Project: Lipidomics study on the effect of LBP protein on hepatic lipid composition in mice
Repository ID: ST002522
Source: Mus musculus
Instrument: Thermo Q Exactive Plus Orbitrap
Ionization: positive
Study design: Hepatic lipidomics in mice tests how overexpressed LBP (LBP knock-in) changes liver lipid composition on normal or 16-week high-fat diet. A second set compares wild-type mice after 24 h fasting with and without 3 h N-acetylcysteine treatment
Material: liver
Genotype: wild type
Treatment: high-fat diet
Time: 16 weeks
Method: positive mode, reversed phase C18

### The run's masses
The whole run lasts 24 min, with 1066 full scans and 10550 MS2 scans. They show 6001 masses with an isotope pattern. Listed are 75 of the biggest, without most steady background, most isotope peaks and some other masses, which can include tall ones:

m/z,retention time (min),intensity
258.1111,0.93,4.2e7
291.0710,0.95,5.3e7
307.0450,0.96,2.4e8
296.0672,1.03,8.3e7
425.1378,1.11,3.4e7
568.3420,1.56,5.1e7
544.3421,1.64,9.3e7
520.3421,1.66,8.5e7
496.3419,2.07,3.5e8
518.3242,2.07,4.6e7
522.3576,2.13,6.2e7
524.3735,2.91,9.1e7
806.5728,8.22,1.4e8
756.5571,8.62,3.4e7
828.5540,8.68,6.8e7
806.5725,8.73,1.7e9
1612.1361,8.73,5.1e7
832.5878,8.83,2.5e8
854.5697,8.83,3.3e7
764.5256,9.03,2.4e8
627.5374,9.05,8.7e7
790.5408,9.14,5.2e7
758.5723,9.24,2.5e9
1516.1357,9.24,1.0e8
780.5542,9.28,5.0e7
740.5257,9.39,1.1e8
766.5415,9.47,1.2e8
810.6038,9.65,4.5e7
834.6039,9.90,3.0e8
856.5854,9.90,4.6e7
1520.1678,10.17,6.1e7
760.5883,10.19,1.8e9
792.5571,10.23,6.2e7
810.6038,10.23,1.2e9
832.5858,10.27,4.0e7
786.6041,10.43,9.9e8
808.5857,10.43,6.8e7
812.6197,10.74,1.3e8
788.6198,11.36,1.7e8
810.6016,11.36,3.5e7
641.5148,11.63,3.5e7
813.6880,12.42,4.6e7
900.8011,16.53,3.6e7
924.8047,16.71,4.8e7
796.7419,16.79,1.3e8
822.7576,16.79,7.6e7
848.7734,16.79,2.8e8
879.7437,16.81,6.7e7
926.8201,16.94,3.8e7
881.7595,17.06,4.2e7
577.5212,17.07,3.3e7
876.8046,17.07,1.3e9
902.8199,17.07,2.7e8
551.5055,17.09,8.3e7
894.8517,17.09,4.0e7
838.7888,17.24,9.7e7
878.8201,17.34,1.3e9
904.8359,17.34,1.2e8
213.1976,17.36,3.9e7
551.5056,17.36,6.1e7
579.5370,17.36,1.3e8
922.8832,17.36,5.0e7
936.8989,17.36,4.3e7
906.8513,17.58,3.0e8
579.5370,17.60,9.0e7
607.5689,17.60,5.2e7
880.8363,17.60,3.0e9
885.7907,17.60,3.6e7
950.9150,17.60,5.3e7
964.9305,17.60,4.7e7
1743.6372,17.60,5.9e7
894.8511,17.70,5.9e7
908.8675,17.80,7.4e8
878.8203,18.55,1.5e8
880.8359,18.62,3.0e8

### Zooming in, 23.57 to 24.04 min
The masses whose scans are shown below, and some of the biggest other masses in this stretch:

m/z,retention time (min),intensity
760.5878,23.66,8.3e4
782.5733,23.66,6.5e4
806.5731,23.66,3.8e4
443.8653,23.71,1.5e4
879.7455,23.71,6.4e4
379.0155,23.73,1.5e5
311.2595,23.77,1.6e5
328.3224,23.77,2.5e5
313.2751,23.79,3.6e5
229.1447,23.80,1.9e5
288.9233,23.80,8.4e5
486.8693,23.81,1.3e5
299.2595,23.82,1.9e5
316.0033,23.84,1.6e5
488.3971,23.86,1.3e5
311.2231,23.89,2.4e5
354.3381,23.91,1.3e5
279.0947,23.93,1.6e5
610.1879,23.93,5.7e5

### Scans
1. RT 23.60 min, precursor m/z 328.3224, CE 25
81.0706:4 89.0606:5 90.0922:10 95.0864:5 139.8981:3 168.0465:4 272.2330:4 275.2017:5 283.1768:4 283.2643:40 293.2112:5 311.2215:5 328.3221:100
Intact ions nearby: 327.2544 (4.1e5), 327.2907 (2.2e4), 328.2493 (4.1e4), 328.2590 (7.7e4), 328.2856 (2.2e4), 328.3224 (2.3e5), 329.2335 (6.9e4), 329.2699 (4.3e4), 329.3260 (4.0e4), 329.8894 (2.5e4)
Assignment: The ion is C20H42NO2+. Estimated probability 0.99.
Structure candidates for C20H41NO2 [M+H]+, most likely first:
- 2-(dimethylamino)ethyl hexadecanoate, CCCCCCCCCCCCCCCC(=O)OCCN(C)C 0.25
- 1-(dimethylamino)ethyl hexadecanoate, CCCCCCCCCCCCCCCC(=O)OC(C)N(C)C 0.07
- N-ethyl-N-(2-hydroxyethyl)hexadecanamide, CCCCCCCCCCCCCCCC(=O)N(CC)CCO 0.06
- other 0.62
Fragment ions:
- 81.0706 = C6H9+
- 90.0922 = C4H12NO+
- 95.0864 = C7H11+
- 283.2643 = C18H35O2+ (C2H7N lost)
- 328.3221 = C20H42NO2+ precursor

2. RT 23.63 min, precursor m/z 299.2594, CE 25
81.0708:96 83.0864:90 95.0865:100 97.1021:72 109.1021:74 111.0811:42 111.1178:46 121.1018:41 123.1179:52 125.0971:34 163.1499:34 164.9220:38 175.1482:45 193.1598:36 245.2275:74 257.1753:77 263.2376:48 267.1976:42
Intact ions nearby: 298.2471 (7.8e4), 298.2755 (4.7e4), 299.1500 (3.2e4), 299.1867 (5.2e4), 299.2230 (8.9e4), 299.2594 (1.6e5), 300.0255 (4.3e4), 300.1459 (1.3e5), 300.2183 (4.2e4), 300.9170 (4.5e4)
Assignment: The ion is C18H35O3+. Estimated probability 1.00. Likely class: Fatty Acyls.
Structure candidates for C18H34O3 [M+H]+, most likely first:
- FA 18:1+1O, CCCCCCCCC1OC1CCCCCCCC(=O)O 0.06
- other 0.94
Fragment ions:
- 81.0708 = C6H9+
- 83.0864 = C6H11+
- 95.0865 = C7H11+
- 97.1021 = C7H13+
- 109.1021 = C8H13+ (C10H22O3 lost)
- 111.0811 = C7H11O+ (C11H24O2 lost)
- 111.1178 = C8H15+ (C10H20O3 lost)
- 121.1018 = C9H13+
- 123.1179 = C9H15+ (C9H20O3 lost)
- 125.0971 = C8H13O+ (C10H22O2 lost)
- 163.1499 = C12H19+
- 245.2275 = C18H29+ (3 H2O lost)

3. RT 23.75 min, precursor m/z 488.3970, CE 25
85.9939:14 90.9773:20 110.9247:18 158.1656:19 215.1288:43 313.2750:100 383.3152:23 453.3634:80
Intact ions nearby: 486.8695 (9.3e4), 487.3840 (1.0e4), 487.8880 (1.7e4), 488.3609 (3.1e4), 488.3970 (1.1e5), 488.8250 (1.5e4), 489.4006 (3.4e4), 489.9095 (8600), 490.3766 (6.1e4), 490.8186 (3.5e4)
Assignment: The ion is C27H54NO6+. This scan alone may not settle the call.

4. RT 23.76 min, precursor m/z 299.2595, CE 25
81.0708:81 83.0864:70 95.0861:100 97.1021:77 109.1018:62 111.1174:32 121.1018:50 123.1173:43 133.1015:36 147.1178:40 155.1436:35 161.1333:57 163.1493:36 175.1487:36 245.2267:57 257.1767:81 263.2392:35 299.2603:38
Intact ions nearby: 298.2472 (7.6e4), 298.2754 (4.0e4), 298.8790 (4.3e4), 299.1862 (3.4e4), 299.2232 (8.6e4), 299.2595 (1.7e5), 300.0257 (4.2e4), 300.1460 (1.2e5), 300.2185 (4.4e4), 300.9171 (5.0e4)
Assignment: The ion is C18H35O3+. Estimated probability 1.00.
Structure candidates for C18H34O3 [M+H]+, most likely first:
- FA 18:1+1O, CCCCCCCCC1OC1CCCCCCCC(=O)O 0.10
- other 0.90
Fragment ions:
- 81.0708 = C6H9+
- 83.0864 = C6H11+
- 95.0861 = C7H11+
- 97.1021 = C7H13+
- 109.1018 = C8H13+ (C10H22O3 lost)
- 111.1174 = C8H15+ (C10H20O3 lost)
- 121.1018 = C9H13+
- 123.1173 = C9H15+ (C9H20O3 lost)
- 133.1015 = C10H13+
- 147.1178 = C11H15+
- 155.1436 = C10H19O+ (C8H16O2 lost)
- 161.1333 = C12H17+
- 163.1493 = C12H19+
- 263.2392 = C18H31O+ (2 H2O lost)
- 299.2603 = C18H35O3+ precursor

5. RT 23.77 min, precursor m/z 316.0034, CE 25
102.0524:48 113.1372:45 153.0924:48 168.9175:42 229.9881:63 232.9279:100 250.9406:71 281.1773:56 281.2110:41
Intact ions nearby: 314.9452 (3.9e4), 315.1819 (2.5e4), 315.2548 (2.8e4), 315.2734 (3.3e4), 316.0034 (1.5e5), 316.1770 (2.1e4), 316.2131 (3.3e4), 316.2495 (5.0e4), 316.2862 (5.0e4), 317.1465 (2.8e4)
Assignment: Reads as inorganic or metal-containing ion. This scan alone may not settle the call. Estimated probability 0.78. The spectrum may be mixed.

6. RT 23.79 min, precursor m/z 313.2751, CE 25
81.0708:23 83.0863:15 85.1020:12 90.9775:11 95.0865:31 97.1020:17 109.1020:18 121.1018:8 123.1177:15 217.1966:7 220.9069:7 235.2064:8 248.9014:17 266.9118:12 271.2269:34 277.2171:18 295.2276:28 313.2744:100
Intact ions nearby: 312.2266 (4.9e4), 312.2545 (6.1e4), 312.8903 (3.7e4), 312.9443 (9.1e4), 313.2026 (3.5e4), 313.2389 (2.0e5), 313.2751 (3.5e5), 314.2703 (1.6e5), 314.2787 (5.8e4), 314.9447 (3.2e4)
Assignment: The ion is C19H37O3+. May be an in-source fragment. Estimated probability 0.99. The spectrum may be mixed.
Fragment ions:
- 81.0708 = C6H9+
- 83.0863 = C6H11+
- 85.1020 = C6H13+
- 95.0865 = C7H11+
- 97.1020 = C7H13+
- 109.1020 = C8H13+
- 121.1018 = C9H13+
- 123.1177 = C9H15+ (C10H22O3 lost)
- 217.1966 = C16H25+
- 313.2744 = C19H37O3+ precursor

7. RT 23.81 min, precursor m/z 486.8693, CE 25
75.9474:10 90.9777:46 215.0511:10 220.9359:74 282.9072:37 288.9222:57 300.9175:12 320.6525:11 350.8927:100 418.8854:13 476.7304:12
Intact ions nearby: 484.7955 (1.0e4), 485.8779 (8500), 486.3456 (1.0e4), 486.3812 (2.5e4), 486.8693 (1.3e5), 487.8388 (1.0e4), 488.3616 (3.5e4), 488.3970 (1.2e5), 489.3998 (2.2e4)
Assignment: Reads as inorganic or metal-containing ion. Estimated probability 0.80.

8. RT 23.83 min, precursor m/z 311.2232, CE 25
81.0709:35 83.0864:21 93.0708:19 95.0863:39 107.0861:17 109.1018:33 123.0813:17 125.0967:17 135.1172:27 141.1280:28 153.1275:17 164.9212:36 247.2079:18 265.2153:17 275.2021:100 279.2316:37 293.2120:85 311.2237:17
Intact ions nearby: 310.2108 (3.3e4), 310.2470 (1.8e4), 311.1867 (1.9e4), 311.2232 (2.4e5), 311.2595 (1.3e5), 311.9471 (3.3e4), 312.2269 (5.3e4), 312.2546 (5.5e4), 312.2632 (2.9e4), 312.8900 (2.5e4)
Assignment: The ion is C18H31O4+. Estimated probability 0.99.
Fragment ions:
- 81.0709 = C6H9+
- 83.0864 = C6H11+
- 93.0708 = C7H9+
- 95.0863 = C7H11+
- 107.0861 = C8H11+
- 109.1018 = C8H13+
- 123.0813 = C8H11O+ (C10H20O3 lost)
- 125.0967 = C8H13O+ (C10H18O3 lost)
- 135.1172 = C10H15+ (C8H16O4 lost)
- 141.1280 = C9H17O+ (C9H14O3 lost)
- 247.2079 = C17H27O+ (CH2O2 + H2O lost)
- 275.2021 = C18H27O2+ (2 H2O lost)
- 311.2237 = C18H31O4+ precursor

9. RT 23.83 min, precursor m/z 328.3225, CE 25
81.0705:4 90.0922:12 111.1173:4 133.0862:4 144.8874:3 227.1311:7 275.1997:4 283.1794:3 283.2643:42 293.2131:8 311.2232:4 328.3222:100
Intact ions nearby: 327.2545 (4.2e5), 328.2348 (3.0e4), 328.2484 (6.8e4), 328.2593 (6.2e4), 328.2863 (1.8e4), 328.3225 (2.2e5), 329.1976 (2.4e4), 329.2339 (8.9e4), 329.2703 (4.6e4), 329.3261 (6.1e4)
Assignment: The ion is C20H42NO2+. Estimated probability 0.99.
Structure candidates for C20H41NO2 [M+H]+, most likely first:
- 2-(dimethylamino)ethyl hexadecanoate, CCCCCCCCCCCCCCCC(=O)OCCN(C)C 0.25
- 1-(dimethylamino)ethyl hexadecanoate, CCCCCCCCCCCCCCCC(=O)OC(C)N(C)C 0.07
- N-ethyl-N-(2-hydroxyethyl)hexadecanamide, CCCCCCCCCCCCCCCC(=O)N(CC)CCO 0.06
- other 0.62
Fragment ions:
- 81.0705 = C6H9+
- 90.0922 = C4H12NO+
- 111.1173 = C8H15+
- 283.2643 = C18H35O2+ (C2H7N lost)
- 328.3222 = C20H42NO2+ precursor

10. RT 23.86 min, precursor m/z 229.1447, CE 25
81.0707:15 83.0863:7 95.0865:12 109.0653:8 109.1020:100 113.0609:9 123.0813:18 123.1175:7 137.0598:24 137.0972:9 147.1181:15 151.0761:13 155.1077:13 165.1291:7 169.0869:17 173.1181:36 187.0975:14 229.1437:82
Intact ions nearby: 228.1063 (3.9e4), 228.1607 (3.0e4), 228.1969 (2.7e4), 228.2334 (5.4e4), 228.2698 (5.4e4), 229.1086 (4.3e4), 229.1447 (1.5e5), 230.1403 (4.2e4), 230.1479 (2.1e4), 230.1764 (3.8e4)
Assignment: Losses from the precursor: C3H6 to 187.0975. Tentative formulas, best first: C12H21O4+ 0.84. Top candidate: [M+H]+ of C12H20O4. If C12H21O4+: fragments: 187.0975 C9H15O4+, 173.1181 C9H17O3+, 169.0869 C9H13O3+, 165.1291 C11H17O+, 155.1077 C9H15O2+, 151.0761 C9H11O2+, 147.1181 C11H15+, 137.0972 C9H13O+, 123.1175 C9H15+, 123.0813 C8H11O+, 113.0609 C6H9O2+, 109.1020 C8H13+, 109.0653 C7H9O+, 95.0865 C7H11+, 83.0863 C6H11+, 81.0707 C6H9+. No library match.

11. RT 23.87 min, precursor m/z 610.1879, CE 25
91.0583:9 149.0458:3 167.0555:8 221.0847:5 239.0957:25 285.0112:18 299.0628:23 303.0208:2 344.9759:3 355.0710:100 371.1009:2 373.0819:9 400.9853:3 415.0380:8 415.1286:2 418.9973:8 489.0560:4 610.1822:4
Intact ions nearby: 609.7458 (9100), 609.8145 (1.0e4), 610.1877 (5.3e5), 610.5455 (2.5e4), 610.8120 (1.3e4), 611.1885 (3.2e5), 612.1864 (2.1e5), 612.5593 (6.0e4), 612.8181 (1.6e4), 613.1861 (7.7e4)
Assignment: Reads as siloxane background ion. Estimated probability 0.95.

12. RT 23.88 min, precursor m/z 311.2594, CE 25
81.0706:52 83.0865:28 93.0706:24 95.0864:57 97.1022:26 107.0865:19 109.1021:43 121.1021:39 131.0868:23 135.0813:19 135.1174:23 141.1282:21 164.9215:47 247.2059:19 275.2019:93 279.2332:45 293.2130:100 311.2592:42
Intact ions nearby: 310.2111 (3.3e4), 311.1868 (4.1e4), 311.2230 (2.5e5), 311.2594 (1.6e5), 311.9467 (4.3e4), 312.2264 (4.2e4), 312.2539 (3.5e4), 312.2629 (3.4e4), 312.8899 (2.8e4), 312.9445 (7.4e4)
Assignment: The ion is C19H35O3+. Estimated probability 1.00. The spectrum may be mixed.
Fragment ions:
- 81.0706 = C6H9+
- 83.0865 = C6H11+
- 93.0706 = C7H9+
- 95.0864 = C7H11+
- 97.1022 = C7H13+
- 107.0865 = C8H11+
- 109.1021 = C8H13+
- 121.1021 = C9H13+ (C10H22O3 lost)
- 131.0868 = C10H11+
- 135.0813 = C9H11O+
- 135.1174 = C10H15+ (C9H20O3 lost)
- 141.1282 = C9H17O+ (C10H18O2 lost)
- 279.2332 = C18H31O2+ (CH4O lost)
- 311.2592 = C19H35O3+ precursor

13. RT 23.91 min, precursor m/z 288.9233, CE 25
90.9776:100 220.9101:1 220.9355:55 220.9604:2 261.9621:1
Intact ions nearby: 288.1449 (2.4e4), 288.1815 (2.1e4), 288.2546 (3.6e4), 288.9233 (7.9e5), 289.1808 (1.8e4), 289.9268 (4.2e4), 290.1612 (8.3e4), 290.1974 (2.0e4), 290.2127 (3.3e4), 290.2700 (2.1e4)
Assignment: Reads as inorganic or metal-containing ion. Estimated probability 0.65.

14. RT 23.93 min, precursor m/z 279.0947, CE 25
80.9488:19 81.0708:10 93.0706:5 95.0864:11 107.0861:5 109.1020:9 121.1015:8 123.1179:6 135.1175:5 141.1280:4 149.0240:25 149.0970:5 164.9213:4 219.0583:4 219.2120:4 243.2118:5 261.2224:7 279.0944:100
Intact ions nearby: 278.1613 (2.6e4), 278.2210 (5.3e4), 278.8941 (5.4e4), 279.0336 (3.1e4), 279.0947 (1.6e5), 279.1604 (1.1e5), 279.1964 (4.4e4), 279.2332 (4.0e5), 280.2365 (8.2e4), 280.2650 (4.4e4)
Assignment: Ion formula probably C18H16OP+. This spectrum alone may not be enough to confirm it. The spectrum may be mixed.

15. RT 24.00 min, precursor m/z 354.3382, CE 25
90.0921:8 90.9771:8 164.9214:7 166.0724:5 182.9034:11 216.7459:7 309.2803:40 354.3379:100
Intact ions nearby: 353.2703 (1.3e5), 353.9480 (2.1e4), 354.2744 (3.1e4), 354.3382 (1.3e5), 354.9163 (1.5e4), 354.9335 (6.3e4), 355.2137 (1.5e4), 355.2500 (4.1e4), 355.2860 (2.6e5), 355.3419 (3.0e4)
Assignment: Likely formula C22H43NO2 ([M+H]+, ion C22H44NO2+). Estimated probability 0.91. Likely class: Fatty Acyls. This scan alone may not settle the call.
Structure candidates for C22H43NO2 [M+H]+, most likely first:
- 2-(dimethylamino)ethyl (Z)-octadec-9-enoate, CCCCCCCCC=CCCCCCCCC(=O)OCCN(C)C 0.32
- 1-(dimethylamino)ethyl (Z)-octadec-9-enoate, CCCCCCCCC=CCCCCCCCC(=O)OC(C)N(C)C 0.24
- other 0.44
Fragment ions:
- 90.0921 = C4H12NO+
- 309.2803 = C20H37O2+ (C2H7N lost)
- 354.3379 = C22H44NO2+ precursor

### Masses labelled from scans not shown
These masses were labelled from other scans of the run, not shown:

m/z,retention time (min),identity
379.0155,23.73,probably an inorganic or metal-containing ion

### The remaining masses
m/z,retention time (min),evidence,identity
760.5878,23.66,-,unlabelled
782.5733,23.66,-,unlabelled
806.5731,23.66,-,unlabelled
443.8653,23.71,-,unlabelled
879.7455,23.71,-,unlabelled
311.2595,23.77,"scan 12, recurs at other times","C19H35O3+ (the spectrum may be mixed) (perhaps background, or a peak's tail)"
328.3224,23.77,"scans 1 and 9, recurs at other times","C20H42NO2+ (perhaps background, or a peak's tail)"
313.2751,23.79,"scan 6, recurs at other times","C19H37O3+ (the spectrum may be mixed) (perhaps background, or a peak's tail)"
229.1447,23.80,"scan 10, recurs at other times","unlabelled (perhaps background, or a peak's tail)"
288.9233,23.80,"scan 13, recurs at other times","probably an inorganic or metal-containing ion (perhaps background, or a peak's tail)"
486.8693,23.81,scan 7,probably an inorganic or metal-containing ion
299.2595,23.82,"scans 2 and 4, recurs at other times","C18H35O3+ (perhaps background, or a peak's tail)"
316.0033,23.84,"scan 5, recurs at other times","probably an inorganic or metal-containing ion (perhaps background, or a peak's tail)"
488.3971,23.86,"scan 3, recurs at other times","probably C27H54NO6+ (perhaps background, or a peak's tail)"
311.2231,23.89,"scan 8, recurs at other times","C18H31O4+ (perhaps background, or a peak's tail)"
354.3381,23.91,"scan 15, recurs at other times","probably C22H43NO2 [M+H]+ (perhaps background, or a peak's tail)"
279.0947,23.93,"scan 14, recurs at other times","tentatively C18H16OP+ (the spectrum may be mixed) (perhaps background, or a peak's tail)"
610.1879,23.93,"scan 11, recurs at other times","probably a siloxane background ion (perhaps background, or a peak's tail)"